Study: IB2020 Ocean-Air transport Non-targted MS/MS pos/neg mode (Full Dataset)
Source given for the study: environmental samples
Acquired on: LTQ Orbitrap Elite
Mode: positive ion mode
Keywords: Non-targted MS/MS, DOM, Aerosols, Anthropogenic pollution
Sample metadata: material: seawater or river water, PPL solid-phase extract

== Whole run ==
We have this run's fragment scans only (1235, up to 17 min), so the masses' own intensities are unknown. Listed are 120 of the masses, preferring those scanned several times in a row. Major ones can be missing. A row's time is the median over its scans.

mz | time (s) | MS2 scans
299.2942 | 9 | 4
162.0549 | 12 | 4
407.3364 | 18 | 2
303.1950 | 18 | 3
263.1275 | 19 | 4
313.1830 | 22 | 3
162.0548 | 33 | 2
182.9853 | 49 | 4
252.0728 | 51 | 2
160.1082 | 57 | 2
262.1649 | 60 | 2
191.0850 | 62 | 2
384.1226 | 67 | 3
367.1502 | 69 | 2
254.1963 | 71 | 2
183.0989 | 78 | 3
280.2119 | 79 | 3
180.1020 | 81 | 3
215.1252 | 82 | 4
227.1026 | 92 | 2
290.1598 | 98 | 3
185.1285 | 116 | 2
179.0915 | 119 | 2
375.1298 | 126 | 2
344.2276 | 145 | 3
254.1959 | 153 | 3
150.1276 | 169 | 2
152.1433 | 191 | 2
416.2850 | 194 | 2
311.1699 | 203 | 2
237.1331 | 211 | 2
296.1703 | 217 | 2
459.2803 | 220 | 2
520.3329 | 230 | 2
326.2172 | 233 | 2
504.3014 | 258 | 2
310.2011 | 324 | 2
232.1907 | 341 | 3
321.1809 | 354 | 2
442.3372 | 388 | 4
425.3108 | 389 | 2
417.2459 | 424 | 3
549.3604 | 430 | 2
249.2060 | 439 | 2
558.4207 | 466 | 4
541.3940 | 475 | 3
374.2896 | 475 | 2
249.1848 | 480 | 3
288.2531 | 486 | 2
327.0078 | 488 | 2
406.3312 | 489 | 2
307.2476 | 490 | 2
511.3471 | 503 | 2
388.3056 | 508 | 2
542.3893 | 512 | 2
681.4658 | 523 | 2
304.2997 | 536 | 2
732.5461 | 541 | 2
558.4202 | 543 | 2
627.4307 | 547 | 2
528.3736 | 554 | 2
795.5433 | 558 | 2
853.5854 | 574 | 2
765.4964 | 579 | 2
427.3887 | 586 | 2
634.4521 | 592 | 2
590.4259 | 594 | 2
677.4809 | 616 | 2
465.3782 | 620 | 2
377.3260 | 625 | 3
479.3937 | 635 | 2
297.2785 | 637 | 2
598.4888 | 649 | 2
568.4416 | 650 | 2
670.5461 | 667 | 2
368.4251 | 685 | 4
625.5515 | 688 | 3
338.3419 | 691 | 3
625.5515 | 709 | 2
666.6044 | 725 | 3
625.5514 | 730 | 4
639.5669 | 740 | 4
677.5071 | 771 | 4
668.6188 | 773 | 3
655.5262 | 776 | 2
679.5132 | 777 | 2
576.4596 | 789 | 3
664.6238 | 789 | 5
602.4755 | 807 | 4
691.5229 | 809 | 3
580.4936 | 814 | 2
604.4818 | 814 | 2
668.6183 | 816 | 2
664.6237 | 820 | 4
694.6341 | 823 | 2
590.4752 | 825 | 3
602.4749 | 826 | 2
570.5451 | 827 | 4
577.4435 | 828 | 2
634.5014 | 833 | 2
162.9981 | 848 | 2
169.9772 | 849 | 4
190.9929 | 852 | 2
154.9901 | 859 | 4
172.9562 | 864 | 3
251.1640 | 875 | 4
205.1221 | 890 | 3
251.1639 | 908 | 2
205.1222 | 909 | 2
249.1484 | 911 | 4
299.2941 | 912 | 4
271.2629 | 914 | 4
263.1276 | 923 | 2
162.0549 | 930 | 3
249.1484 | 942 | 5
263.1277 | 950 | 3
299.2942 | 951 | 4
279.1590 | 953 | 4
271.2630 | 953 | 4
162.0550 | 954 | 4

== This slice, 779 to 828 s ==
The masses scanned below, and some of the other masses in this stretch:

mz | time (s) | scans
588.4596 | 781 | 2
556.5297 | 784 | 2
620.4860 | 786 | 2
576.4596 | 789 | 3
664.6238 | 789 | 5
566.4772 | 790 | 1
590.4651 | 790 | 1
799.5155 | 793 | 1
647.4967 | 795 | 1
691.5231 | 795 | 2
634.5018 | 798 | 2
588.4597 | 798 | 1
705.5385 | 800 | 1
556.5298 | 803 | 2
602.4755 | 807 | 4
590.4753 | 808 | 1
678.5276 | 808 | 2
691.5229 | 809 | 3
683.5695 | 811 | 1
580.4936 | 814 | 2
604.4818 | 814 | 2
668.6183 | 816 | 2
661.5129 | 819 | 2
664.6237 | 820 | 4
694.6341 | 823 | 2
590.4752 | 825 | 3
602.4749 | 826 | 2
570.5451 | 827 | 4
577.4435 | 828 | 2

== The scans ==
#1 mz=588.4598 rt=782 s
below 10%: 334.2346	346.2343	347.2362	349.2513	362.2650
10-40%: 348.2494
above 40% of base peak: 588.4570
Ion C34H63NNaO5+, likely [M+Na]+ of C34H63NO5; structure open. Likely class: Carboxylic acids and derivatives.
Peaks: 346.2343 = C19H33NNaO3+; 348.2494 = C19H35NNaO3+; 362.2650 = C20H37NNaO3+; 588.4570 = C34H63NNaO5+ (precursor)

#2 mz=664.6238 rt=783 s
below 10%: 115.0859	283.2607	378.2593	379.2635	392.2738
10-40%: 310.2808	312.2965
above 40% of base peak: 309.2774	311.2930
Ion formula probably C42H82NO4+. This scan alone may not settle the call.
Peaks: 309.2774 = C20H37O2+; 311.2930 = C20H39O2+

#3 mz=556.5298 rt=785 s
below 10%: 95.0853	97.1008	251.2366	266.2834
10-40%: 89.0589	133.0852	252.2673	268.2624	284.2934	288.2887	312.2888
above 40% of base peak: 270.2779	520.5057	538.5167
Ion C34H70NO4+, likely [M+H]+ of C34H69NO4; structure open. Likely class: Sphingolipids.
Peaks: 95.0853 = C7H11+; 97.1008 = C7H13+; 252.2673 = C17H34N+; 266.2834 = C18H36N+; 268.2624 = C17H34NO+; 270.2779 = C17H36NO+; 284.2934 = C18H38NO+; 288.2887 = C17H38NO2+; 312.2888 = C19H38NO2+; 520.5057 = C34H66NO2+ loss of 2 H2O; 538.5167 = C34H68NO3+ loss of H2O

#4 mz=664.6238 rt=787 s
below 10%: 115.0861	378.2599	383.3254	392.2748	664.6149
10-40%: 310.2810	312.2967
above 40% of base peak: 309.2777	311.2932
Ion formula probably C42H82NO4+. This scan alone may not settle the call.
Peaks: 309.2777 = C20H37O2+; 311.2932 = C20H39O2+; 664.6149 = C42H82NO4+ (precursor)

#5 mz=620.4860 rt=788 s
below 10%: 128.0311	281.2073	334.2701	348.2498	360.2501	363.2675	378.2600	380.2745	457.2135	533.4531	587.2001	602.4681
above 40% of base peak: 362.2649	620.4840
Ranked ion formulas (unconfirmed): C35H67NNaO6+, score 0.14. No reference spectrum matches.

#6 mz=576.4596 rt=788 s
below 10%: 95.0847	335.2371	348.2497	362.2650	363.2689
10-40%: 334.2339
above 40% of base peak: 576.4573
Ion C33H63NNaO5+, likely [M+Na]+ of C33H63NO5; structure open. Likely class: Carboxylic acids and derivatives.
Possible structures for C33H63NO5 [M+Na]+ (probability): Topostin B-553, CCCCCCCCCCCCCC(CC(=O)NCC(=O)O)OC(=O)CCCCCCCCCCCC(C)C, p=0.29; NAGly 15:0/16:0, CCCCCCCCCCCCCCC(=O)OC(CCCCCCCC)CCCCCCC(=O)NCC(=O)O, p=0.26; CC(C)CCCCCCCCCCCC(=O)OC(CCCCCCCCCCC(C)C)CC(=O)NCC(=O)O, p=0.08; CC(C)CCCCCCCCCCCC(CC(=O)NCC(=O)O)OC(=O)CCCCCCCCCCC(C)C, p=0.05; other, p=0.32
Peaks: 334.2339 = C18H33NNaO3+; 348.2497 = C19H35NNaO3+; 362.2650 = C20H37NNaO3+; 576.4573 = C33H63NNaO5+ (precursor)

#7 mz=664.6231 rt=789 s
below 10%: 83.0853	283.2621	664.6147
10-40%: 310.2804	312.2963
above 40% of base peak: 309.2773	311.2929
Ion formula probably C42H82NO4+. This scan alone may not settle the call.
Peaks: 309.2773 = C20H37O2+; 311.2929 = C20H39O2+; 664.6147 = C42H82NO4+ (precursor)

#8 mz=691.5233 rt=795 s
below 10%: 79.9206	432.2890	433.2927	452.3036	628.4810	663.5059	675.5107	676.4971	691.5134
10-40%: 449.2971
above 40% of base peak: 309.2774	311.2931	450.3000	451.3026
Ion C38H72N2NaO7+, likely [M+Na]+ of C38H72N2O7; structure open. This scan alone may not settle the call.
Possible structures for C38H72N2O7 [M+Na]+ (probability): CC(C)CCCCCCCCCCCC(=O)OC(CCCCCCCCCCCC(C)C)CC(=O)NCCC(=O)NC(CO)C(=O)O, p=0.08; COC(=O)C(CO)NC(=O)CNC(=O)CC(CCCCCCCCCCCC(C)C)OC(=O)CCCCCCCCCCCC(C)C (in silico), p=0.08; CC(C)CCCCCCCCCCCC(=O)OC(CCCCCCCCCCCC(C)C)CC(=O)NCC(=O)NC(C(=O)O)C(C)O, p=0.03; other, p=0.81
Peaks: 309.2774 = C20H37O2+; 311.2931 = C20H39O2+; 449.2971 = C23H42N2NaO5+; 451.3026 = C26H43O6+; 691.5134 = C38H72N2NaO7+ (precursor)

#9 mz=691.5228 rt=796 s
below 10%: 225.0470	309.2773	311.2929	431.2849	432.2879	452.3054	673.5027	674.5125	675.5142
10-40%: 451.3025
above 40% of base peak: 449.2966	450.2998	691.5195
Ion C38H72N2NaO7+, likely [M+Na]+ of C38H72N2O7; structure open.

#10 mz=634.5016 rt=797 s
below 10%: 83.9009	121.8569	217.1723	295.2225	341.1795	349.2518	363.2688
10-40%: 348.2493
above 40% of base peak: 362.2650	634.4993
Ion C36H69NNaO6+, likely [M+Na]+ of C36H69NO6; structure open. Likely class: Carboxylic acids and derivatives. This scan alone may not settle the call.
Possible structures for C36H69NO6 [M+Na]+ (probability): CC(C)CCCCCCCCCCCC(O)CC(=O)OC(CCCCCCCCCCCC(C)C)CC(=O)NCC(=O)O, p=0.36; other, p=0.64
Peaks: 348.2493 = C19H35NNaO3+; 362.2650 = C20H37NNaO3+; 634.4993 = C36H69NNaO6+ (precursor)

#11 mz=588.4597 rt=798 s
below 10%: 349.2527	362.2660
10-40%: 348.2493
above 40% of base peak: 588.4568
Ion C34H63NNaO5+, likely [M+Na]+ of C34H63NO5; structure open. Likely class: Carboxylic acids and derivatives.
Peaks: 348.2493 = C19H35NNaO3+; 588.4568 = C34H63NNaO5+ (precursor)

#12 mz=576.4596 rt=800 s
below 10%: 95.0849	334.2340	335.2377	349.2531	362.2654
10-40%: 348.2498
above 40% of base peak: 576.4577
Ion C33H63NNaO5+, likely [M+Na]+ of C33H63NO5; structure open. Likely class: Carboxylic acids and derivatives.
Possible structures for C33H63NO5 [M+Na]+ (probability): CC(C)CCCCCCCCCCCC(CC(=O)NCC(=O)O)OC(=O)CCCCCCCCCCC(C)C, p=0.19; 2-(9-tetradecanoyloxyheptadecanoylamino)acetic acid, CCCCCCCCCCCCCC(=O)OC(CCCCCCCC)CCCCCCCC(=O)NCC(=O)O, p=0.09; CCCCCCCCCCCCCC(=O)OC(CCCCCCCCCCCC(C)C)CC(=O)NCC(=O)O, p=0.04; other, p=0.68
Peaks: 334.2340 = C18H33NNaO3+; 348.2498 = C19H35NNaO3+; 362.2654 = C20H37NNaO3+; 576.4577 = C33H63NNaO5+ (precursor)

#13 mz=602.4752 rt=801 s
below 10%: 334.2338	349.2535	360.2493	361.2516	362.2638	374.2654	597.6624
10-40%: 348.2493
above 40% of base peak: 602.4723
Ion C35H65NNaO5+, likely [M+Na]+ of C35H65NO5; structure open. Likely class: Carboxylic acids and derivatives.
Possible structures for C35H65NO5 [M+Na]+ (probability): COC(=O)CNC(=O)CC(CCCCCCCCCCCC(C)C)OC(=O)CCC=CCCCCCCCC(C)C, p=0.13; 2-[[(Z)-8-pentadecanoyloxyoctadec-9-enoyl]amino]acetic acid, CCCCCCCCC=CC(CCCCCCC(=O)NCC(=O)O)OC(=O)CCCCCCCCCCCCCC, p=0.07; other, p=0.80
Peaks: 348.2493 = C19H35NNaO3+; 360.2493 = C20H35NNaO3+; 362.2638 = C20H37NNaO3+; 374.2654 = C21H37NNaO3+; 602.4723 = C35H65NNaO5+ (precursor)

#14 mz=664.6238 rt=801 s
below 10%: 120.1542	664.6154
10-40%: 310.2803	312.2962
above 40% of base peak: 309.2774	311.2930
Ion formula probably C42H82NO4+. This scan alone may not settle the call.
Peaks: 309.2774 = C20H37O2+; 311.2930 = C20H39O2+; 664.6154 = C42H82NO4+ (precursor)

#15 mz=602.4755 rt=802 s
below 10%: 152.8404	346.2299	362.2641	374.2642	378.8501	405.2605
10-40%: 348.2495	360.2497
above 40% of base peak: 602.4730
Ion C35H65NNaO5+, likely [M+Na]+ of C35H65NO5; structure open. Likely class: Carboxylic acids and derivatives.
Possible structures for C35H65NO5 [M+Na]+ (probability): COC(=O)CNC(=O)CC(CCCCCCCCCCCC(C)C)OC(=O)CCC=CCCCCCCCC(C)C, p=0.13; 2-[[(Z)-8-pentadecanoyloxyoctadec-9-enoyl]amino]acetic acid, CCCCCCCCC=CC(CCCCCCC(=O)NCC(=O)O)OC(=O)CCCCCCCCCCCCCC, p=0.07; other, p=0.80
Peaks: 348.2495 = C19H35NNaO3+; 360.2497 = C20H35NNaO3+; 362.2641 = C20H37NNaO3+; 374.2642 = C21H37NNaO3+; 602.4730 = C35H65NNaO5+ (precursor)

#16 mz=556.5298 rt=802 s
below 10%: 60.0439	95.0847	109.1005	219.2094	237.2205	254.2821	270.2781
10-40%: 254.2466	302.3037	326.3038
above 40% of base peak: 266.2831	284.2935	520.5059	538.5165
[M+H]+ of Cer 34:0;O3, C34H69NO4.
Peaks: 60.0439 = C2H6NO+; 95.0847 = C7H11+; 109.1005 = C8H13+; 219.2094 = C16H27+; 237.2205 = C16H29O+; 254.2466 = C16H32NO+; 254.2821 = C17H36N+; 266.2831 = C18H36N+; 270.2781 = C17H36NO+; 284.2935 = C18H38NO+; 302.3037 = C18H40NO2+; 326.3038 = C20H40NO2+; 520.5059 = C34H66NO2+ loss of 2 H2O; 538.5165 = C34H68NO3+ loss of H2O

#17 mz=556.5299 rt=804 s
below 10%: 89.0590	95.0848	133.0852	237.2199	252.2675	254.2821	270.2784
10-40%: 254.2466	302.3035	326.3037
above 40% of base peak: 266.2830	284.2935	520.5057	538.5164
Likely the lipid Cer 34:0;O3 (C34H69NO4, [M+H]+).
Peaks: 95.0848 = C7H11+; 237.2199 = C16H29O+; 252.2675 = C17H34N+; 254.2466 = C16H32NO+; 254.2821 = C17H36N+; 266.2830 = C18H36N+; 270.2784 = C17H36NO+; 284.2935 = C18H38NO+; 302.3035 = C18H40NO2+; 326.3037 = C20H40NO2+; 520.5057 = C34H66NO2+ loss of 2 H2O; 538.5164 = C34H68NO3+ loss of H2O

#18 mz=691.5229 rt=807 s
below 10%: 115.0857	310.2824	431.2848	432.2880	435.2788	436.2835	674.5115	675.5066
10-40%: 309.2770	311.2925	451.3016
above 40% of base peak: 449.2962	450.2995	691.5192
Ion C38H72N2NaO7+, likely [M+Na]+ of C38H72N2O7; structure open.
Possible structures for C38H72N2O7 [M+Na]+ (probability): CC(C)CCCCCCCCCCCC(=O)OC(CCCCCCCCCCCC(C)C)CC(=O)NCCC(=O)NC(CO)C(=O)O, p=0.10; COC(=O)C(CO)NC(=O)CNC(=O)CC(CCCCCCCCCCCC(C)C)OC(=O)CCCCCCCCCCCC(C)C (in silico), p=0.10; CC(C)CCCCCCCCCCCC(=O)OC(CCCCCCCCCCCC(C)C)CC(=O)NCC(=O)NC(C(=O)O)C(C)O, p=0.04; CC(C)CCCCCCCCCCCCC(CC(=O)NCC(=O)NC(CO)C(=O)O)OC(=O)CCCCCCCCCCCC(C)C (in silico), p=0.03; other, p=0.73
Peaks: 309.2770 = C20H37O2+; 311.2925 = C20H39O2+; 449.2962 = C23H42N2NaO5+; 691.5192 = C38H72N2NaO7+ (precursor)

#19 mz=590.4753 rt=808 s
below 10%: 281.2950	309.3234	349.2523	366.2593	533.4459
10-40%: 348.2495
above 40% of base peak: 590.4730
Ion C34H65NNaO5+, likely [M+Na]+ of C34H65NO5; structure open. Likely class: Carboxylic acids and derivatives.
Possible structures for C34H65NO5 [M+Na]+ (probability): CC(C)CCCCCCCCCCCC(=O)OC(CCCCCCCCCCCC(C)C)CC(=O)NCC(=O)O, p=0.49; NAGly 15:0/17:0, CCCCCCCCCCCCCCC(=O)OC(CCCCCCCC)CCCCCCCC(=O)NCC(=O)O, p=0.16; CCCCCCCCCCCCCCC(CC(=O)NCC(=O)O)OC(=O)CCCCCCCCCCCC(C)C, p=0.05; other, p=0.30
Peaks: 348.2495 = C19H35NNaO3+; 366.2593 = C19H37NNaO4+; 590.4730 = C34H65NNaO5+ (precursor)

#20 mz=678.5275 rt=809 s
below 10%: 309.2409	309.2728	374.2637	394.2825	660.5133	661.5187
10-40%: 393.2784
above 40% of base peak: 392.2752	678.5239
Ion C38H73NNaO7+, likely [M+Na]+ of C38H73NO7; structure open.
Peaks: 392.2752 = C21H39NNaO4+; 678.5239 = C38H73NNaO7+ (precursor)

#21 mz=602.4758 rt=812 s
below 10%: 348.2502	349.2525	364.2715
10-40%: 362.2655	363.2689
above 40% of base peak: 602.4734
Ion C35H65NNaO5+, likely [M+Na]+ of C35H65NO5; structure open. Likely class: Carboxylic acids and derivatives.
Possible structures for C35H65NO5 [M+Na]+ (probability): COC(=O)CNC(=O)CC(CCCCCCCCCCCC(C)C)OC(=O)CCC=CCCCCCCCC(C)C, p=0.13; 2-[9-[(Z)-pentadec-9-enoyl]oxyoctadecanoylamino]acetic acid, CCCCCC=CCCCCCCCC(=O)OC(CCCCCCCCC)CCCCCCCC(=O)NCC(=O)O, p=0.12; CC(C)CCCCCCCC=CCCC(=O)OC(CCCCCCCCCCCCC(C)C)CC(=O)NCC(=O)O (in silico), p=0.07; other, p=0.68
Peaks: 362.2655 = C20H37NNaO3+; 602.4734 = C35H65NNaO5+ (precursor)

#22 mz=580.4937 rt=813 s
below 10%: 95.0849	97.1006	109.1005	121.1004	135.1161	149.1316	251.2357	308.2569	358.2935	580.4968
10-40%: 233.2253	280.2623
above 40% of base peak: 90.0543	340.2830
Composition C35H66NO5+; not identified further. Likely class: Carboxylic acids and derivatives.
Peaks: 90.0543 = C3H8NO2+; 95.0849 = C7H11+; 97.1006 = C7H13+; 109.1005 = C8H13+; 121.1004 = C9H13+; 135.1161 = C10H15+; 149.1316 = C11H17+; 233.2253 = C17H29+; 251.2357 = C17H31O+; 280.2623 = C18H34NO+; 308.2569 = C19H34NO2+; 340.2830 = C20H38NO3+; 358.2935 = C20H40NO4+; 580.4968 = C35H66NO5+ (precursor)

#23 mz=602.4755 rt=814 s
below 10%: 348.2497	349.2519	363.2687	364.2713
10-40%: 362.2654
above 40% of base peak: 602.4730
Ion C35H65NNaO5+, likely [M+Na]+ of C35H65NO5; structure open. Likely class: Carboxylic acids and derivatives.
Possible structures for C35H65NO5 [M+Na]+ (probability): COC(=O)CNC(=O)CC(CCCCCCCCCCCC(C)C)OC(=O)CCC=CCCCCCCCC(C)C, p=0.13; 2-[9-[(Z)-pentadec-9-enoyl]oxyoctadecanoylamino]acetic acid, CCCCCC=CCCCCCCCC(=O)OC(CCCCCCCCC)CCCCCCCC(=O)NCC(=O)O, p=0.12; CC(C)CCCCCCCC=CCCC(=O)OC(CCCCCCCCCCCCC(C)C)CC(=O)NCC(=O)O (in silico), p=0.07; other, p=0.68
Peaks: 348.2497 = C19H35NNaO3+; 362.2654 = C20H37NNaO3+; 602.4730 = C35H65NNaO5+ (precursor)

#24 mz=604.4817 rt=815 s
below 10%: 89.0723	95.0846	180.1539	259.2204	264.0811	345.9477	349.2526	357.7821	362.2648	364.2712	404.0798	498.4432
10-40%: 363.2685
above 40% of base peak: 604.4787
Low-mass fragments fit 95.0846 C7H11+. No confident formula. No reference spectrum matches.

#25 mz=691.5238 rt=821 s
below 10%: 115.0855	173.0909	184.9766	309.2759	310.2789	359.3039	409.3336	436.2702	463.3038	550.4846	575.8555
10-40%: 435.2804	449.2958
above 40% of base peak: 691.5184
Ion C38H72N2NaO7+, likely [M+Na]+ of C38H72N2O7; structure open. This scan alone may not settle the call.
Possible structures for C38H72N2O7 [M+Na]+ (probability): CC(C)CCCCCCCCCCCC(=O)OC(CCCCCCCCCCCC(C)C)CC(=O)NCCC(=O)NC(CO)C(=O)O, p=0.07; COC(=O)C(CO)NC(=O)CNC(=O)CC(CCCCCCCCCCCC(C)C)OC(=O)CCCCCCCCCCCC(C)C (in silico), p=0.07; CC(C)CCCCCCCCCCCC(=O)OC(CCCCCCCCCCCC(C)C)CC(=O)NCC(=O)NC(C(=O)O)C(C)O, p=0.03; other, p=0.83
Peaks: 115.0855 = C5H11N2O+; 173.0909 = C7H13N2O3+; 359.3039 = C23H39N2O+; 435.2804 = C22H40N2NaO5+; 449.2958 = C23H42N2NaO5+; 691.5184 = C38H72N2NaO7+ (precursor)

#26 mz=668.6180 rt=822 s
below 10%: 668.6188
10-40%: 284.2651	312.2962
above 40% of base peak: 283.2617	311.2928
Ion formula probably C41H82NO5+.
Peaks: 283.2617 = C18H35O2+; 311.2928 = C20H39O2+; 668.6188 = C41H82NO5+ (precursor)

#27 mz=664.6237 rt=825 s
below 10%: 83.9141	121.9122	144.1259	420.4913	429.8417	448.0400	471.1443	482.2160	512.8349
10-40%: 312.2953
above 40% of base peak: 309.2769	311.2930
Ranked ion formulas (unconfirmed): C42H82NO4+, score 0.48. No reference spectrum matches.

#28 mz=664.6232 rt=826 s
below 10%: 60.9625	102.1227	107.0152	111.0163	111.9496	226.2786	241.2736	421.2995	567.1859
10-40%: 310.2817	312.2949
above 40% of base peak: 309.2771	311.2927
Ranked ion formulas (unconfirmed): C42H82NO4+, score 0.28. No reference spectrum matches.

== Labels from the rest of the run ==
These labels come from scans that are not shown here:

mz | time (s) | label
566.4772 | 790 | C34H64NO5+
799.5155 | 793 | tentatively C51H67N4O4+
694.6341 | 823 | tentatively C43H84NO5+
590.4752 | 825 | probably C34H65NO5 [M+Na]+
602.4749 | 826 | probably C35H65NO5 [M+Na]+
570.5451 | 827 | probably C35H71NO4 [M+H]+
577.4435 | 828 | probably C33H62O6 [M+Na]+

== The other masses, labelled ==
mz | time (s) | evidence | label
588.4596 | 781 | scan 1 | probably C34H63NO5 [M+Na]+
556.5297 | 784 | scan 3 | probably C34H69NO4 [M+H]+
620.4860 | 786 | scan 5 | unassigned
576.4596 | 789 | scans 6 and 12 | probably C33H63NO5 [M+Na]+
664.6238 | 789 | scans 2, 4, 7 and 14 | tentatively C42H82NO4+
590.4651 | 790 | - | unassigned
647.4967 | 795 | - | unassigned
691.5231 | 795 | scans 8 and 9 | probably C38H72N2O7 [M+Na]+
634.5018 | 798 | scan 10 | probably C36H69NO6 [M+Na]+
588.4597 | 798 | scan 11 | probably C34H63NO5 [M+Na]+
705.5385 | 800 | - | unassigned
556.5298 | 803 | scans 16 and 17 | Cer 34:0;O3, C34H69NO4 [M+H]+
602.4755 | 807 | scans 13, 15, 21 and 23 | probably C35H65NO5 [M+Na]+
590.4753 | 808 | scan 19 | probably C34H65NO5 [M+Na]+
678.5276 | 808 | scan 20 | probably C38H73NO7 [M+Na]+
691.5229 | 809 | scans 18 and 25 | probably C38H72N2O7 [M+Na]+
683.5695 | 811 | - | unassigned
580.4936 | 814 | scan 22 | C35H66NO5+
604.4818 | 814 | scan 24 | unassigned
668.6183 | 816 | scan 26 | tentatively C41H82NO5+
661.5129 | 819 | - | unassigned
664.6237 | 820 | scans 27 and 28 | unassigned